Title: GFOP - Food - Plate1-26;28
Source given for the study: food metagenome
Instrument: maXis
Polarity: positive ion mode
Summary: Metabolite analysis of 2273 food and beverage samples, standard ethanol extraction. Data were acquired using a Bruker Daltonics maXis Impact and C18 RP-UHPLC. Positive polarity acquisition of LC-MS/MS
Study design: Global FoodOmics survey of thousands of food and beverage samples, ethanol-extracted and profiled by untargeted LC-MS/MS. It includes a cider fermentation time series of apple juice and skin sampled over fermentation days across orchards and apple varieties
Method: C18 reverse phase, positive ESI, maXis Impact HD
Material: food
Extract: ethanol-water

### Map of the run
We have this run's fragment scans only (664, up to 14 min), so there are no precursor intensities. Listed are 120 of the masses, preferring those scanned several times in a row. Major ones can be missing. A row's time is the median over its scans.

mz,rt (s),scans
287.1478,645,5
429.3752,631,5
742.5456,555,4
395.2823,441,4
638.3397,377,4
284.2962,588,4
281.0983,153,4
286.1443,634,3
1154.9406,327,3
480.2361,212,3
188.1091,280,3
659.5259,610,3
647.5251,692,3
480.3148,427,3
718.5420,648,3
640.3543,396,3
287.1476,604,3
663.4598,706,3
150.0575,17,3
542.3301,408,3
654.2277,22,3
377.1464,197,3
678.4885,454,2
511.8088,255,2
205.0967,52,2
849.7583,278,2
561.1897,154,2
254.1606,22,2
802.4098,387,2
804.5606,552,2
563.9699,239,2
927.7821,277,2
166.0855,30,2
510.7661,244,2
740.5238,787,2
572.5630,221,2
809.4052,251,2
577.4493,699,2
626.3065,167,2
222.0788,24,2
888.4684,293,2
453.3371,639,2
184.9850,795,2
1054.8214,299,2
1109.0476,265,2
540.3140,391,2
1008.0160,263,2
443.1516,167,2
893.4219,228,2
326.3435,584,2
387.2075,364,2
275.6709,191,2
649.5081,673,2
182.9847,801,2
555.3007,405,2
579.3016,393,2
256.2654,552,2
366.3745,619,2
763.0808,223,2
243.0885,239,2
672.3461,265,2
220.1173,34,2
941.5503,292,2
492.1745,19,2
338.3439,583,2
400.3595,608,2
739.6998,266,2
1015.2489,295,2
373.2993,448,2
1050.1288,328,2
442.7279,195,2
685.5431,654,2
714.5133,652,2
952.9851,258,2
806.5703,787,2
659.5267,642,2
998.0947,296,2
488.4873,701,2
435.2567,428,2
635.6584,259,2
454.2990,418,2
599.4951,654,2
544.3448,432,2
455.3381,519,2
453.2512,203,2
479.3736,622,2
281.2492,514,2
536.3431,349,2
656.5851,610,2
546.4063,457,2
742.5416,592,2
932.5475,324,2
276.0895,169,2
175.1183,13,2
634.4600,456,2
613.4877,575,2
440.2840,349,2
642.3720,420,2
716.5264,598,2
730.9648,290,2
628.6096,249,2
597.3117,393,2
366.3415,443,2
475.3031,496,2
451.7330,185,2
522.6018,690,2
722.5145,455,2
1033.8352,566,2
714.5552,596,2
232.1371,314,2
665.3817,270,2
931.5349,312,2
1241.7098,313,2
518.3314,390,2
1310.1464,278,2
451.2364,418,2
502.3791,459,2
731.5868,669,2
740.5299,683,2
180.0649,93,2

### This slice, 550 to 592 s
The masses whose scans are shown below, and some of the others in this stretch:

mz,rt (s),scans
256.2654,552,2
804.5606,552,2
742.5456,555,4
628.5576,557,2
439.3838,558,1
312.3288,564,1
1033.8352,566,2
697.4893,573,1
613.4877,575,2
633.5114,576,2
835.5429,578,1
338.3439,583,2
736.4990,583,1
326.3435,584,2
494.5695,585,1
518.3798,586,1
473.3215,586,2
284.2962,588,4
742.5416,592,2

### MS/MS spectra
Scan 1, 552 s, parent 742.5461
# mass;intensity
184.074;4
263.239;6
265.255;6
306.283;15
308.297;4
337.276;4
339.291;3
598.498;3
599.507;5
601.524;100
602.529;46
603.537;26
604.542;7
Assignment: Ion formula C41H77NO8P+; adduct and structure open.

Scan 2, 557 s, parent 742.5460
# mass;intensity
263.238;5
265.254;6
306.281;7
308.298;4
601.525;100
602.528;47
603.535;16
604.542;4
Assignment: Ion formula C41H77NO8P+; adduct and structure open.

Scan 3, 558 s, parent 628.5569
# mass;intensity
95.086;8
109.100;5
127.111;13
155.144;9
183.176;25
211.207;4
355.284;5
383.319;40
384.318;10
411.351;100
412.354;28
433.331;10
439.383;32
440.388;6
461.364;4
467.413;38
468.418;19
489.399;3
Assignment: C37H74NO6+; most likely C37H70O6 as [M+NH4]+. No structure assigned. Likely class: Glycerolipids.
Fragment ions: 95.086: C7H11+; 109.100: C8H13+; 127.111: C8H15O+; 155.144: C10H19O+; 183.176: C12H23O+; 211.207: C14H27O+; 355.284: C21H39O4+; 383.319: C23H43O4+; 411.351: C25H47O4+; 467.413: C29H55O4+

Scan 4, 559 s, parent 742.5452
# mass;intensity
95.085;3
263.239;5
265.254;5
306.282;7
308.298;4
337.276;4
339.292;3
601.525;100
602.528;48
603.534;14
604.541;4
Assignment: Ion formula C41H77NO8P+; adduct and structure open.

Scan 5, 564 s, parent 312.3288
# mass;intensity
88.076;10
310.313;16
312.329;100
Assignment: C20H42NO+; most likely C20H41NO as [M+H]+. No structure assigned.

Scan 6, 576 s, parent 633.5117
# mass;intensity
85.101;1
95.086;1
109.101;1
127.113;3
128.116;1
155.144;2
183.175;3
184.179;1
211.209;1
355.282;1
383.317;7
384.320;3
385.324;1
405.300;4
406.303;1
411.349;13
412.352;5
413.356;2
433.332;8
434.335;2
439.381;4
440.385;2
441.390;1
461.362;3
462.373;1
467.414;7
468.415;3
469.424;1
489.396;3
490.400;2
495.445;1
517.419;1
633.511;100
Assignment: Ion formula probably C37H70NaO6+. A better scan would help confirm this.
Fragment ions: 85.101: C6H13+; 95.086: C7H11+; 109.101: C8H13+; 127.113: C8H15O+; 155.144: C10H19O+; 183.175: C12H23O+; 383.317: C23H43O4+; 405.300: C23H42NaO4+; 411.349: C25H47O4+; 433.332: C25H46NaO4+; 439.381: C27H51O4+; 461.362: C27H50NaO4+; 467.414: C29H55O4+; 469.424: C29H57O4+; 489.396: C29H54NaO4+; 495.445: C31H59O4+; 517.419: C31H58NaO4+; 633.511: C37H70NaO6+ (precursor)

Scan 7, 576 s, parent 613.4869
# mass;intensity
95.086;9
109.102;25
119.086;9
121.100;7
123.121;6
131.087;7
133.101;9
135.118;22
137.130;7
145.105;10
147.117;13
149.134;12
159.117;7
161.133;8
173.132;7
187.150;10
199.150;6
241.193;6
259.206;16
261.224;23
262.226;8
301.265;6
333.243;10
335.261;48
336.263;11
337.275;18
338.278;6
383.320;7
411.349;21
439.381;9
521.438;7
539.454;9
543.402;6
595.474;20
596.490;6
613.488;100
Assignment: Ion formula C39H65O5+; adduct and structure open. Likely class: Glycerolipids.
Fragment ions: 95.086: C7H11+; 109.102: C8H13+; 119.086: C9H11+; 121.100: C9H13+; 133.101: C10H13+; 135.118: C10H15+; 137.130: C10H17+; 147.117: C11H15+; 149.134: C11H17+; 159.117: C12H15+; 161.133: C12H17+; 173.132: C13H17+; 199.150: C15H19+; 241.193: C18H25+; 259.206: C18H27O+; 261.224: C18H29O+; 333.243: C21H33O3+; 337.275: C21H37O3+; 411.349: C25H47O4+; 439.381: C27H51O4+; 521.438: C36H57O2+ (loss of C3H8O3); 543.402: C34H55O5+ (loss of C5H10); 595.474: C39H63O4+ (loss of H2O); 613.488: C39H65O5+ (precursor)

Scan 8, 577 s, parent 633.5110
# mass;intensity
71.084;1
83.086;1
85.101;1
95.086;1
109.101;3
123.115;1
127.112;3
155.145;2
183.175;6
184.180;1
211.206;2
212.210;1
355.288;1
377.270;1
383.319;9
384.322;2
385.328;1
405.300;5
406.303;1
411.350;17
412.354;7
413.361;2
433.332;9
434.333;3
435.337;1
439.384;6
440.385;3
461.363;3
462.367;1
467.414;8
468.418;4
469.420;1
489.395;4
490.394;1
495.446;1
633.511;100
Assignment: C37H70NaO6+; most likely C37H70O6 as [M+Na]+. No structure assigned. Likely class: Glycerolipids. A better scan would help confirm this.
Fragment ions: 85.101: C6H13+; 95.086: C7H11+; 109.101: C8H13+; 127.112: C8H15O+; 183.175: C12H23O+; 211.206: C14H27O+; 355.288: C21H39O4+; 383.319: C23H43O4+; 385.328: C23H45O4+; 405.300: C23H42NaO4+; 411.350: C25H47O4+; 413.361: C25H49O4+; 433.332: C25H46NaO4+; 461.363: C27H50NaO4+; 467.414: C29H55O4+; 489.395: C29H54NaO4+; 495.446: C31H59O4+; 633.511: C37H70NaO6+ (precursor)

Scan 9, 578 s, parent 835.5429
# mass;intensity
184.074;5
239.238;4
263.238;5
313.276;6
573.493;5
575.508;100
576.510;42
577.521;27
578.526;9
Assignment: A weak lead: PI 34:2, C43H79O13P, [M+H]+. This ion alone may not settle the call.
Fragment ions: 239.238: C16H31O+; 263.238: C18H31O+; 313.276: C19H37O3+; 573.493: C37H65O4+; 575.508: C37H67O4+; 577.521: C37H69O4+

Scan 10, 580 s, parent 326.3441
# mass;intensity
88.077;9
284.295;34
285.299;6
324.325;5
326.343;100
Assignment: C21H44NO+; most likely C21H43NO as [M+H]+. No structure assigned. A better scan would help confirm this.
Fragment ions: 88.077: C4H10NO+; 284.295: C18H38NO+ (loss of C3H6); 326.343: C21H44NO+ (precursor)

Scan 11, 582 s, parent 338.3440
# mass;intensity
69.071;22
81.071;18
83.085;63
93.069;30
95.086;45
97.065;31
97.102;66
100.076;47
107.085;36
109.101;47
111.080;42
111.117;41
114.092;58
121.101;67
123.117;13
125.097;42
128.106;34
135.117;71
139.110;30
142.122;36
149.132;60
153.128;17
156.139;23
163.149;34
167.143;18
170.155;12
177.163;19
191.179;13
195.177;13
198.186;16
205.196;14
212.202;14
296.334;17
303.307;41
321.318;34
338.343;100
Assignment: A weak lead: FA 22:1 amide, C22H43NO, [M+H]+.
Fragment ions: 69.071: C5H9+; 81.071: C6H9+; 83.085: C6H11+; 93.069: C7H9+; 95.086: C7H11+; 97.065: C6H9O+; 97.102: C7H13+; 100.076: C5H10NO+; 107.085: C8H11+; 109.101: C8H13+; 111.080: C7H11O+; 111.117: C8H15+; 114.092: C6H12NO+; 121.101: C9H13+; 123.117: C9H15+; 125.097: C8H13O+; 128.106: C7H14NO+; 135.117: C10H15+; 139.110: C9H15O+; 142.122: C8H16NO+; 149.132: C11H17+; 153.128: C10H17O+; 156.139: C9H18NO+; 163.149: C12H19+; 167.143: C11H19O+; 170.155: C10H20NO+; 177.163: C13H21+; 198.186: C12H24NO+; 212.202: C13H26NO+; 296.334: C20H42N+ (loss of C2H2O); 303.307: C22H39+ (loss of H2O + NH3); 321.318: C22H41O+ (loss of NH3); 338.343: C22H44NO+ (precursor)

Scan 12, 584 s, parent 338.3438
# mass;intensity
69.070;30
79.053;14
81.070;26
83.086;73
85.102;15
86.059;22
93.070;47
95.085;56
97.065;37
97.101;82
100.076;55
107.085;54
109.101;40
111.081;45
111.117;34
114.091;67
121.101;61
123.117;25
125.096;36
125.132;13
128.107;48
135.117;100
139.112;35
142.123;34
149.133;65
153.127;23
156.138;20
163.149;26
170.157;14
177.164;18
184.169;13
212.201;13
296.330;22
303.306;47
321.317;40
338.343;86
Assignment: A weak lead: FA 22:1 amide, C22H43NO, [M+H]+.
Fragment ions: 69.070: C5H9+; 79.053: C6H7+; 81.070: C6H9+; 83.086: C6H11+; 85.102: C6H13+; 86.059: C4H8NO+; 93.070: C7H9+; 95.085: C7H11+; 97.065: C6H9O+; 97.101: C7H13+; 100.076: C5H10NO+; 107.085: C8H11+; 109.101: C8H13+; 111.081: C7H11O+; 111.117: C8H15+; 114.091: C6H12NO+; 121.101: C9H13+; 123.117: C9H15+; 125.096: C8H13O+; 125.132: C9H17+; 128.107: C7H14NO+; 135.117: C10H15+; 139.112: C9H15O+; 142.123: C8H16NO+; 149.133: C11H17+; 153.127: C10H17O+; 156.138: C9H18NO+; 163.149: C12H19+; 177.164: C13H21+; 184.169: C11H22NO+; 212.201: C13H26NO+; 296.330: C20H42N+ (loss of C2H2O); 303.306: C22H39+ (loss of H2O + NH3); 321.317: C22H41O+ (loss of NH3); 338.343: C22H44NO+ (precursor)

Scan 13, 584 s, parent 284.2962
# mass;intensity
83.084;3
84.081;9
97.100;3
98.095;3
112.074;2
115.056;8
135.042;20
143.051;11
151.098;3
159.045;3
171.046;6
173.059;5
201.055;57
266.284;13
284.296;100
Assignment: Ion formula probably C18H38NO+.

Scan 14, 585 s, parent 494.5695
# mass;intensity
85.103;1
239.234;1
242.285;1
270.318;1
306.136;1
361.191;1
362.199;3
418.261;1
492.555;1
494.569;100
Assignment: Ion formula probably C34H72N+. A better scan would help confirm this.

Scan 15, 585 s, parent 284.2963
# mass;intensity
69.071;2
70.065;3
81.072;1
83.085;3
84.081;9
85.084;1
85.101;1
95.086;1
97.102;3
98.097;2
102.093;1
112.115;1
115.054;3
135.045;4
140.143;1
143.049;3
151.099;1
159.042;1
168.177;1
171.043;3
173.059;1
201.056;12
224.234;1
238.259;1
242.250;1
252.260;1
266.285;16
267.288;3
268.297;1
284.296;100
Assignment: C18H38NO+; most likely C18H37NO as [M+H]+. No structure assigned.
Fragment ions: 69.071: C5H9+; 70.065: C4H8N+; 81.072: C6H9+; 83.085: C6H11+; 84.081: C5H10N+; 85.101: C6H13+; 95.086: C7H11+; 97.102: C7H13+; 98.097: C6H12N+; 224.234: C15H30N+ (loss of C3H8O); 266.285: C18H36N+ (loss of H2O); 284.296: C18H38NO+ (precursor)

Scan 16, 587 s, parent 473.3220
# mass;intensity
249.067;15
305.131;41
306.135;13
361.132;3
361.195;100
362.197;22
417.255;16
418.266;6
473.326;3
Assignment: C29H46O3P+; most likely C29H45O3P as [M+H]+. No structure assigned. Likely class: Benzene and substituted derivatives. A better scan would help confirm this.
Fragment ions: 305.131: C17H22O3P+; 361.195: C21H30O3P+; 417.255: C25H38O3P+ (loss of C4H8)
Ranked candidates for C29H45O3P [M+H]+: CC(C)(C)c1ccc(OP(C)(=O)Oc2ccc(C(C)(C)C)cc2C(C)(C)C)c(C(C)(C)C)c1 22%; bis(2,4-ditert-butylphenyl) methyl phosphite, COP(Oc1ccc(C(C)(C)C)cc1C(C)(C)C)Oc1ccc(C(C)(C)C)cc1C(C)(C)C 12%; Cc1cc(C(C)(C)C)c(OP(O)Oc2ccc(C(C)(C)C)cc2C(C)(C)C)c(C(C)(C)C)c1 10%; none of these 56%

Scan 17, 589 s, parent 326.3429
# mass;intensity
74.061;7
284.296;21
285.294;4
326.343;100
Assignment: Ion formula C21H44NO+; adduct and structure open. A better scan would help confirm this.
Fragment ions: 74.061: C3H8NO+; 284.296: C18H38NO+ (loss of C3H6); 326.343: C21H44NO+ (precursor)
Ranked candidates for C21H43NO [M+H]+: N-propan-2-yloctadecanamide, CCCCCCCCCCCCCCCCCC(=O)NC(C)C 18%; 16-methyl-N-propan-2-ylheptadecanamide, CC(C)CCCCCCCCCCCCCCC(=O)NC(C)C 9%; none of these 73%

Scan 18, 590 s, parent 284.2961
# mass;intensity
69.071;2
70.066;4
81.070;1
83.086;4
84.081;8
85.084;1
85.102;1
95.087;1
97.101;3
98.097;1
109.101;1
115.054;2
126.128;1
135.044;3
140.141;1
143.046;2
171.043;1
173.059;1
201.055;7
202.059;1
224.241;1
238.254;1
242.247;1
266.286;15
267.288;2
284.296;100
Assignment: C18H38NO+; most likely C18H37NO as [M+H]+. No structure assigned.
Fragment ions: 69.071: C5H9+; 70.066: C4H8N+; 83.086: C6H11+; 84.081: C5H10N+; 85.102: C6H13+; 95.087: C7H11+; 97.101: C7H13+; 98.097: C6H12N+; 109.101: C8H13+; 126.128: C8H16N+; 140.141: C9H18N+; 266.286: C18H36N+ (loss of H2O); 284.296: C18H38NO+ (precursor)

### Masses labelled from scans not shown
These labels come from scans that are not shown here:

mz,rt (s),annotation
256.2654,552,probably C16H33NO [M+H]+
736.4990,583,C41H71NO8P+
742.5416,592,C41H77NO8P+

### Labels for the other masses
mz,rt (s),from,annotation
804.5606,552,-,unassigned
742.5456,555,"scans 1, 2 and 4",probably C41H77NO8P+
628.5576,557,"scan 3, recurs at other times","probably C37H70O6 [M+NH4]+ (perhaps background, or a peak's tail)"
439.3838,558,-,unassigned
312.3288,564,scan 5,probably C20H41NO [M+H]+
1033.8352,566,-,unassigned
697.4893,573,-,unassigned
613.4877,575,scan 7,C39H65O5+
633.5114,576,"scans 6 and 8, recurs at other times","probably C37H70O6 [M+Na]+ (perhaps background, or a peak's tail)"
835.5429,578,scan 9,"tentatively PI 34:2, C43H79O13P [M+H]+"
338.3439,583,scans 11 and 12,"tentatively FA 22:1 amide, C22H43NO [M+H]+, usually a lab contaminant"
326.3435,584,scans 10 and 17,probably C21H43NO [M+H]+
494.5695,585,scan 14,tentatively C34H72N+
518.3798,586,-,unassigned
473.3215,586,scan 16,probably C29H45O3P [M+H]+
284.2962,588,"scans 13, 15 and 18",probably C18H37NO [M+H]+